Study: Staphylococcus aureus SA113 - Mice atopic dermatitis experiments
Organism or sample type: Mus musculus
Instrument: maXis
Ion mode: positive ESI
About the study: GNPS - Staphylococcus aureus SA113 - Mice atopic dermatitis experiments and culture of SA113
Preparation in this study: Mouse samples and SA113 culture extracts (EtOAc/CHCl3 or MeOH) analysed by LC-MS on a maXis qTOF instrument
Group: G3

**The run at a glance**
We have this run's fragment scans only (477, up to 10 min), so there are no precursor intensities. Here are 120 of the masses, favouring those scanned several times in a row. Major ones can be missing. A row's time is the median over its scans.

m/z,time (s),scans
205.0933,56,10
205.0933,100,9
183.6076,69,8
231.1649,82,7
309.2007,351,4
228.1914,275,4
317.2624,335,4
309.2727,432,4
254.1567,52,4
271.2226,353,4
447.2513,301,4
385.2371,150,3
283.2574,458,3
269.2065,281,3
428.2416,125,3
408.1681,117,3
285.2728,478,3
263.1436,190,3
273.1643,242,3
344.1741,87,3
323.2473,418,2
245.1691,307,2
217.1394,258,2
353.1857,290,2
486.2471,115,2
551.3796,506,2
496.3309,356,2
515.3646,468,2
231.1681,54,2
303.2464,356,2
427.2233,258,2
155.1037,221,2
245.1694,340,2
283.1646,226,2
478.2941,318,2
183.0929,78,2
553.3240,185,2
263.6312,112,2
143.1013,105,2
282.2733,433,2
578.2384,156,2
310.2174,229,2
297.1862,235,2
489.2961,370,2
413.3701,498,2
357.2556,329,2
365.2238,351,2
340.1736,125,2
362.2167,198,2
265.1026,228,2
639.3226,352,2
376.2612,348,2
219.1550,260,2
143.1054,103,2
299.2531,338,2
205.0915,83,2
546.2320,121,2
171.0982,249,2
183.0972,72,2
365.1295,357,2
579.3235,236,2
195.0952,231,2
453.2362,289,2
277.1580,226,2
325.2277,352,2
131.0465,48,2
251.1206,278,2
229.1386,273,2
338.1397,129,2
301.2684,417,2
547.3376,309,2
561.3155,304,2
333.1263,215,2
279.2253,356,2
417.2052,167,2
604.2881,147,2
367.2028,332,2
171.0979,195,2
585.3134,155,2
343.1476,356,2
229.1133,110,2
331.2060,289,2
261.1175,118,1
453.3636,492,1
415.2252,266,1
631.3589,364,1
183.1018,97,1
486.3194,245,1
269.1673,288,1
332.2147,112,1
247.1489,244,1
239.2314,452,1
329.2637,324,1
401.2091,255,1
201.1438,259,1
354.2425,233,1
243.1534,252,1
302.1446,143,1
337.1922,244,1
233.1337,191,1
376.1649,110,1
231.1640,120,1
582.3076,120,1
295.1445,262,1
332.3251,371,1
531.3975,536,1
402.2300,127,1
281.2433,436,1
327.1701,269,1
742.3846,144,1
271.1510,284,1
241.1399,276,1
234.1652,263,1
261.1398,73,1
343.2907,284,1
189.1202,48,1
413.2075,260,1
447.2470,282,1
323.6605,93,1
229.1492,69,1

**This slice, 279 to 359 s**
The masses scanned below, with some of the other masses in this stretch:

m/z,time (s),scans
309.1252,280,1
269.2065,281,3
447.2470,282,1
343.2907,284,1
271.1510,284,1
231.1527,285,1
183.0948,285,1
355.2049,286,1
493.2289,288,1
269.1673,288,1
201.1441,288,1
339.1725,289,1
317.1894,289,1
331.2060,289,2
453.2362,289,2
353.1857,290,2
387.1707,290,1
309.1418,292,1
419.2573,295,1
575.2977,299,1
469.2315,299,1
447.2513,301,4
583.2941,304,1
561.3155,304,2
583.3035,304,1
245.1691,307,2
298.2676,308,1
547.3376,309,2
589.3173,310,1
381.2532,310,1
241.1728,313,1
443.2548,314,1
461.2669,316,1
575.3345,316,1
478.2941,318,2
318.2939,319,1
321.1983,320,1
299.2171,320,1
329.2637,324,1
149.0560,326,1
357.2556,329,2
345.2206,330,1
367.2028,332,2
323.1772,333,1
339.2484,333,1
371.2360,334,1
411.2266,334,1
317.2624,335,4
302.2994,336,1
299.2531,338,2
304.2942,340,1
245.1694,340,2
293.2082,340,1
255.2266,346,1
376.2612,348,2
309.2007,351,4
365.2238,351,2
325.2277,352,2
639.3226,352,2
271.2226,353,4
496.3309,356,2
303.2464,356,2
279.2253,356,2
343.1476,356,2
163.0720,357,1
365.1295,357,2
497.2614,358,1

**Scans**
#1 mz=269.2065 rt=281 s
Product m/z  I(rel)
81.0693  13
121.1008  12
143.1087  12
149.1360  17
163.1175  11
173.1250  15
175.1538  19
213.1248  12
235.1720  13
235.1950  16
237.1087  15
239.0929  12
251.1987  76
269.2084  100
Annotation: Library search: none. Tentative formulas, best first: C16H29O3+ 0.69. Assuming C16H29O3+: assigned ions: 251.1987 C16H27O2+, 235.1720 C15H23O2+, 121.1008 C9H13+, 81.0693 C6H9+. Losses from the precursor: H2O to 251.1987.

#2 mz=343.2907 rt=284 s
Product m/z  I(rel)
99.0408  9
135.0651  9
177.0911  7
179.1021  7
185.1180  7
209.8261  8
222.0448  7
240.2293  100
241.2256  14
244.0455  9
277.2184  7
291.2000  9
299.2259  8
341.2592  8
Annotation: Best ion formula, uncertain: C19H39N2O3+. Some main peaks are unassigned, so the spectrum may be mixed.

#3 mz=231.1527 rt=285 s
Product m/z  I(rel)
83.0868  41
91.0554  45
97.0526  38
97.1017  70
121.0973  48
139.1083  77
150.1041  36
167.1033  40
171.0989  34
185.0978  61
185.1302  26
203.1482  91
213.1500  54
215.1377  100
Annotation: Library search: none. No formula scored well. By mass alone: 97.1017 C7H13+, 83.0868 C6H11+.

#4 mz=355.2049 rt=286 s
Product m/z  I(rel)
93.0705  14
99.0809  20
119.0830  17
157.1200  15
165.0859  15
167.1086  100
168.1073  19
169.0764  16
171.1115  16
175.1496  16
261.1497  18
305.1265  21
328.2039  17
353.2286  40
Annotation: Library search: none. No formula scored well. By mass alone: 93.0705 C7H9+.

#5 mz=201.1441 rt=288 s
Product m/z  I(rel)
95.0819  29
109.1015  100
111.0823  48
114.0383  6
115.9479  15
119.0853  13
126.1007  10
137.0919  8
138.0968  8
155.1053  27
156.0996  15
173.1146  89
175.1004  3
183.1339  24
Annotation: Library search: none. No formula scored well. Losses from the precursor: C2H4 to 173.1146, C2H6O to 155.1053.

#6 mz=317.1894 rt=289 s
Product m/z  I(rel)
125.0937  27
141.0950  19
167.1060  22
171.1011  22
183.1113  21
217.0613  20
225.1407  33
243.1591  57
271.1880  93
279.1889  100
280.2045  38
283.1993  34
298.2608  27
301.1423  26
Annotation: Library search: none. No formula scored well. Losses from the precursor: CH2O2 to 271.1880.

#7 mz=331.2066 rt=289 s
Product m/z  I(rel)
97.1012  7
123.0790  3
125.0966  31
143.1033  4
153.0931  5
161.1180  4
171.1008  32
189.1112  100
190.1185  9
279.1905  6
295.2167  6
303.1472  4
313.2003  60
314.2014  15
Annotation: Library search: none. Tentative formulas, best first: C17H31O6+ 0.21. Losses from the precursor: H2O to 313.2003. By mass alone: 97.1012 C7H13+.

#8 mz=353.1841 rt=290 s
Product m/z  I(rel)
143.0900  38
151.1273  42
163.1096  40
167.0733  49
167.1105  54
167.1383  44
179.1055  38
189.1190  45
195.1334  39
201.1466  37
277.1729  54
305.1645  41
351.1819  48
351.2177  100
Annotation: Best ion formula, uncertain: C21H25N2O3+.

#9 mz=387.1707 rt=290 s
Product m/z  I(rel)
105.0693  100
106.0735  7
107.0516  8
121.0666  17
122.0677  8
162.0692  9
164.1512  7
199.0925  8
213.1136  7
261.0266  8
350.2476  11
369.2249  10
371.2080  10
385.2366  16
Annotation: Best ion formula, uncertain: C21H27N2O3S+. (p = 0.59).
Peak formulas, by exact mass:
- 105.0693 C8H9+
- 107.0516 C4H11OS+
- 121.0666 C8H9O+

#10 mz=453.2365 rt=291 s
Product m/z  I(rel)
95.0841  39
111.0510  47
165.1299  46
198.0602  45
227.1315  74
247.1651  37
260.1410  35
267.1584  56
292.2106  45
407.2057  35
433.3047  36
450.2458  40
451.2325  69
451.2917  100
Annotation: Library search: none. No formula scored well.

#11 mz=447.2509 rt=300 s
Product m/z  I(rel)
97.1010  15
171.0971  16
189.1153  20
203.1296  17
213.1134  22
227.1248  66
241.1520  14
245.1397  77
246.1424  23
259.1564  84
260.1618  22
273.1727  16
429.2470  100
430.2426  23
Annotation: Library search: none. No formula scored well. Losses from the precursor: H2O to 429.2470. By mass alone: 97.1010 C7H13+.

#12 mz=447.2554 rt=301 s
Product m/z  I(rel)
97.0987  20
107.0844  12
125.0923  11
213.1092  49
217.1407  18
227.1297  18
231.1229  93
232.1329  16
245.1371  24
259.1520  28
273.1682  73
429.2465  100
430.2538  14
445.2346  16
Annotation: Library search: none. Tentative formulas, best first: C21H36N4NaO5+ 0.11. Losses from the precursor: H2O to 429.2465.

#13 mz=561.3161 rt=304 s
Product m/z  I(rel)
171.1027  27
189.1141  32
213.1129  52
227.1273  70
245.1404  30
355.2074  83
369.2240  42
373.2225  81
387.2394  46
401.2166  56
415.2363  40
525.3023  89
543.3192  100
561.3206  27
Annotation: Best ion formula, uncertain: C28H49O11+.
Peak formulas, by exact mass:
- 171.1027 C9H15O3+
- 189.1141 C9H17O4+
- 213.1129 C11H17O4+
- 227.1273 C12H19O4+
- 245.1404 C12H21O5+
- 373.2225 C19H33O7+
- 387.2394 C20H35O7+
- 401.2166 C20H33O8+
- 415.2363 C21H35O8+
- 525.3023 C28H45O9+
- 543.3192 C28H47O10+

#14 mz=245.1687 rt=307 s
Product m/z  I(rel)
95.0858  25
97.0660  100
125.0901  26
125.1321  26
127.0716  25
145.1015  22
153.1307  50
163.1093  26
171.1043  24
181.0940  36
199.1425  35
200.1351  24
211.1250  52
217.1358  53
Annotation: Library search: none. No formula scored well. By mass alone: 125.1321 C9H17+.

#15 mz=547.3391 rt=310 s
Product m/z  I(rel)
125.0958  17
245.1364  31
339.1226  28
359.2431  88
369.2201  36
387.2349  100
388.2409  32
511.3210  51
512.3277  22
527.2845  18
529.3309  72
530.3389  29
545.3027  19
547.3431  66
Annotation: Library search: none. No formula scored well. Losses from the precursor: H2O to 529.3309, 2 H2O to 511.3210.

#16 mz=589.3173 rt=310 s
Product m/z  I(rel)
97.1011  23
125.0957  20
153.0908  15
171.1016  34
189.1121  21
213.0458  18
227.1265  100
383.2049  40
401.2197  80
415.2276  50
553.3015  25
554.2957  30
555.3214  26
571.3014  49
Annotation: Best ion formula, uncertain: C29H49O12+.
Peak formulas, by exact mass:
- 97.1011 C7H13+
- 125.0957 C8H13O+
- 153.0908 C9H13O2+
- 171.1016 C9H15O3+
- 189.1121 C9H17O4+
- 227.1265 C12H19O4+
- 383.2049 C20H31O7+
- 401.2197 C20H33O8+
- 553.3015 C29H45O10+

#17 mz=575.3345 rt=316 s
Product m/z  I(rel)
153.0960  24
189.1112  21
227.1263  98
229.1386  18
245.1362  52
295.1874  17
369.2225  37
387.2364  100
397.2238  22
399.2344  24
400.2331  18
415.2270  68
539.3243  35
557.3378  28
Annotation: C29H51O11+; most likely C29H50O11 as [M+H]+. No structure assigned. This scan alone may not settle the call. (p = 0.87).
Peak formulas, by exact mass:
- 189.1112 C9H17O4+
- 227.1263 C12H19O4+
- 387.2364 C20H35O7+
- 397.2238 C21H33O7+
- 539.3243 C29H47O9+
- 557.3378 C29H49O10+

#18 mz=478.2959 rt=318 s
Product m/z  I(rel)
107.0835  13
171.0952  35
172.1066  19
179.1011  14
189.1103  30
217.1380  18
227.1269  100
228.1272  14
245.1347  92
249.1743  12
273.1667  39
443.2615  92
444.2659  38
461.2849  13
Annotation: Best ion formula, uncertain: C23H44NO9+. This ion alone may not settle the call. (p = 0.69).
Peak formulas, by exact mass:
- 227.1269 C12H19O4+
- 245.1347 C19H17+
- 443.2615 C23H39O8+

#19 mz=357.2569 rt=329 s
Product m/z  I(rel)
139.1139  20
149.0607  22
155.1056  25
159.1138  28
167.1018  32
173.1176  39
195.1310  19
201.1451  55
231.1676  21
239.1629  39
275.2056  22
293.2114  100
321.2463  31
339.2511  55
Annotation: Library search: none. No formula scored well. Losses from the precursor: H2O to 339.2511.

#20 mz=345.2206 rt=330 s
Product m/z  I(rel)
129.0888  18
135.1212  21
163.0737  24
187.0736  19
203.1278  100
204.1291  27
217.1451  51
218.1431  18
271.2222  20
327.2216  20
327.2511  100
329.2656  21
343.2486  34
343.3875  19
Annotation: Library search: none. No formula scored well. Losses from the precursor: C2H2O3 to 271.2222.

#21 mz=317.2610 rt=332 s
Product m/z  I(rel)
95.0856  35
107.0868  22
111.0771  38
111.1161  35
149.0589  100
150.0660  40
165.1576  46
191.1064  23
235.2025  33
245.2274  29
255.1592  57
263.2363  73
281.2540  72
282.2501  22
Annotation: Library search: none. No formula scored well. By mass alone: 111.1161 C8H15+, 107.0868 C8H11+.

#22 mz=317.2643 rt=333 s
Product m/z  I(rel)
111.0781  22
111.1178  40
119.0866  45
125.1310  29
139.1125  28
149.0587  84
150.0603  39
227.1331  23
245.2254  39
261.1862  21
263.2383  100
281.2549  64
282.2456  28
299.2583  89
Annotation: Best ion formula, uncertain: C18H37O4+. Some main peaks are unassigned, so the spectrum may be mixed.

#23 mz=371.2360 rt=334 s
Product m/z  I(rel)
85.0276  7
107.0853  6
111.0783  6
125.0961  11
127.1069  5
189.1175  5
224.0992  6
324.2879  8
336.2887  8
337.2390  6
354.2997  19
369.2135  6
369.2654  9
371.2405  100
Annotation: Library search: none. No formula scored well.

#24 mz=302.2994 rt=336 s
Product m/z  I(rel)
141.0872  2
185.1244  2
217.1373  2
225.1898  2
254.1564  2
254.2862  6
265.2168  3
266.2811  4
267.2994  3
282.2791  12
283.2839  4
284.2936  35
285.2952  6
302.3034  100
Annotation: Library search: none. No formula scored well. Losses from the precursor: H2O to 284.2936, 2 H2O to 266.2811.

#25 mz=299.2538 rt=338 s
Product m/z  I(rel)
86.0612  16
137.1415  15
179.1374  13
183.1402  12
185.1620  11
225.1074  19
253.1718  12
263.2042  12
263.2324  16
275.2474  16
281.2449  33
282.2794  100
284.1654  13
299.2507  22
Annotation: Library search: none. No formula scored well. Losses from the precursor: H2O to 281.2449. By mass alone: 86.0612 C4H8NO+.

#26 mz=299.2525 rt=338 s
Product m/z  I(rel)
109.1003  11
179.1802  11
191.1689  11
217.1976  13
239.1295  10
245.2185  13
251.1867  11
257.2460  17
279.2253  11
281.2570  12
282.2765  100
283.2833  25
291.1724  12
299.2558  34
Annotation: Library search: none. No formula scored well. Losses from the precursor: C2H2O to 257.2460.

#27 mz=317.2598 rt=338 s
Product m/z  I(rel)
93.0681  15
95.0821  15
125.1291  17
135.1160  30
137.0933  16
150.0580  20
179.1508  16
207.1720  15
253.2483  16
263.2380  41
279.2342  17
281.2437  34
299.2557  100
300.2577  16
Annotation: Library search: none. No formula scored well. Losses from the precursor: 2 H2O to 281.2437, CH2O2 + H2O to 253.2483.

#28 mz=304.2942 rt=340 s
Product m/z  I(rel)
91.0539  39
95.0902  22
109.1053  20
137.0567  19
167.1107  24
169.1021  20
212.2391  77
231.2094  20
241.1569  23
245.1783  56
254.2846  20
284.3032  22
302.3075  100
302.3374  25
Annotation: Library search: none. No formula scored well.

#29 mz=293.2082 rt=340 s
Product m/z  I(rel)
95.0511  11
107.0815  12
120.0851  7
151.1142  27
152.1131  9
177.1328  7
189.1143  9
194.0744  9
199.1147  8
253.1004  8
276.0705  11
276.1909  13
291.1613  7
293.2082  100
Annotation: Best ion formula, uncertain: C16H30NaO3+. This ion alone may not settle the call.

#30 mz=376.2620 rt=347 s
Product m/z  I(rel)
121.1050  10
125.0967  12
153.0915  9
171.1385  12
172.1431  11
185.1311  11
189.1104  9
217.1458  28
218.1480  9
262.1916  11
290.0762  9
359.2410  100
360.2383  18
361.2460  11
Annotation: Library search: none. No formula scored well. Losses from the precursor: NH3 to 359.2410. By mass alone: 172.1431 C8H18N3O+.

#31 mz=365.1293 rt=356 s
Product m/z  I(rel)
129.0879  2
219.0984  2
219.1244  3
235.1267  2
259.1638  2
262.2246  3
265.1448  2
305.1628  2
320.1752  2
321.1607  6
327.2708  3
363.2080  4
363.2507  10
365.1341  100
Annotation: Best ion formula, uncertain: C20H22NaO5+. This ion alone may not settle the call.

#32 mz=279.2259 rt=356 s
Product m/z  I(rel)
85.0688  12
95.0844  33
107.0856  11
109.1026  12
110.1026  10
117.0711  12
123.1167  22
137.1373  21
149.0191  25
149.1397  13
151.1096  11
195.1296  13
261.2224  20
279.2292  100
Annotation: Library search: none. No formula scored well.

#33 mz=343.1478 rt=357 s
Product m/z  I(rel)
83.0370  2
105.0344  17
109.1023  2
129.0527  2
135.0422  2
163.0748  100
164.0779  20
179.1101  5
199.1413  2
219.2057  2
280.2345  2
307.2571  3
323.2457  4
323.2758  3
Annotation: [M+H]+ of C20H22O5; best candidate, uncertain: Di(propylene glycol) dibenzoate, CC(COCC(C)OC(=O)c1ccccc1)OC(=O)c1ccccc1. (p = 0.57). Likely class: Benzene and substituted derivatives. This scan alone may not settle the call.
Peak formulas, by exact mass:
- 105.0344 C7H5O+
- 163.0748 C10H11O2+
Possible structures for C20H22O5 [M+H]+ (probability):
- Di(propylene glycol) dibenzoate, CC(COCC(C)OC(=O)c1ccccc1)OC(=O)c1ccccc1 57%
- 2-(2-benzoyloxypropoxy)propyl benzoate, CC(COC(=O)c1ccccc1)OCC(C)OC(=O)c1ccccc1 10%
- 3-(3-benzoyloxypropoxy)propyl benzoate, O=C(OCCCOCCCOC(=O)c1ccccc1)c1ccccc1 9%
- 2-(1-benzoyloxypropan-2-yloxy)propyl benzoate, CC(COC(=O)c1ccccc1)OC(C)COC(=O)c1ccccc1 8%
- none of these 16%

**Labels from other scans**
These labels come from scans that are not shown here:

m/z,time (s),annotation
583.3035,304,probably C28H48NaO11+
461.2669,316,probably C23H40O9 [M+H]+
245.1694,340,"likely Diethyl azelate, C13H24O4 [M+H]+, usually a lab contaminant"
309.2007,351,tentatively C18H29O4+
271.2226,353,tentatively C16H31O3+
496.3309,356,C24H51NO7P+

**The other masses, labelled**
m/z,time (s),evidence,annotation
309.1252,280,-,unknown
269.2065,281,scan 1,unknown
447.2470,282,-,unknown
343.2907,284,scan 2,tentatively C19H39N2O3+ (the spectrum may be mixed)
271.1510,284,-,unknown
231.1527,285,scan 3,unknown
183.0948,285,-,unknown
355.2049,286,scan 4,unknown
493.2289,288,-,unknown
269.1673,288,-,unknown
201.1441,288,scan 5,unknown
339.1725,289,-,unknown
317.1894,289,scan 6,unknown
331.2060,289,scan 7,unknown
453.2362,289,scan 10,unknown
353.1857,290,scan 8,tentatively C21H25N2O3+
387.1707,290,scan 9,tentatively C21H27N2O3S+
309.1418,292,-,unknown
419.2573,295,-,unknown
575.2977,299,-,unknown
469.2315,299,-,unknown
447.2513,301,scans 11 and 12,unknown
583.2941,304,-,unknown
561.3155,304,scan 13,tentatively C28H49O11+
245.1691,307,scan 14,unknown
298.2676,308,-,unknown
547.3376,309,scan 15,unknown
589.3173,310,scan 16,tentatively C29H49O12+
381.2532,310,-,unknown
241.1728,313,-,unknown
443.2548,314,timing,probably [M+H-H2O]+ of the molecule that gives 461.2669 (C23H40O9)
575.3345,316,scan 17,probably C29H50O11 [M+H]+
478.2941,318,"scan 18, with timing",probably [M+NH4]+ of the molecule that gives 461.2669 (C23H40O9)
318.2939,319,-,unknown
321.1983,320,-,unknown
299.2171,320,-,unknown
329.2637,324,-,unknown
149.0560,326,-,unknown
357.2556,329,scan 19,unknown
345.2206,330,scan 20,unknown
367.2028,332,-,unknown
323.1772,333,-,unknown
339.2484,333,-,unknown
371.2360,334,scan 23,unknown
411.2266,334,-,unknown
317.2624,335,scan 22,tentatively C18H37O4+ (the spectrum may be mixed)
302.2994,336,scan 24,unknown
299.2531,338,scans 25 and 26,unknown
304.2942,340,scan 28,unknown
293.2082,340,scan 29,tentatively C16H30NaO3+
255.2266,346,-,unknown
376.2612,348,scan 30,unknown
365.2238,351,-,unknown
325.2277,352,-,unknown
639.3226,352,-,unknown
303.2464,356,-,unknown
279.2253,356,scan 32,unknown
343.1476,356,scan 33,"tentatively Di(propylene glycol) dibenzoate, C20H22O5 [M+H]+, usually a lab contaminant"
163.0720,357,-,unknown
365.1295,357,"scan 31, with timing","probably [M+Na]+ of the molecule that gives 343.1476 (tentatively Di(propylene glycol) dibenzoate), usually a lab contaminant"
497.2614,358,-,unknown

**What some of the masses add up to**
- At 316 s, 3 masses probably come from one molecule, C23H40O9: 461.2669 [M+H]+, 478.2941 [M+NH4]+ and 443.2548 [M+H-H2O]+.
- At 356 s, 2 masses probably come from one molecule, tentatively Di(propylene glycol) dibenzoate (C20H22O5), usually a lab contaminant: 343.1476 [M+H]+ and 365.1295 [M+Na]+.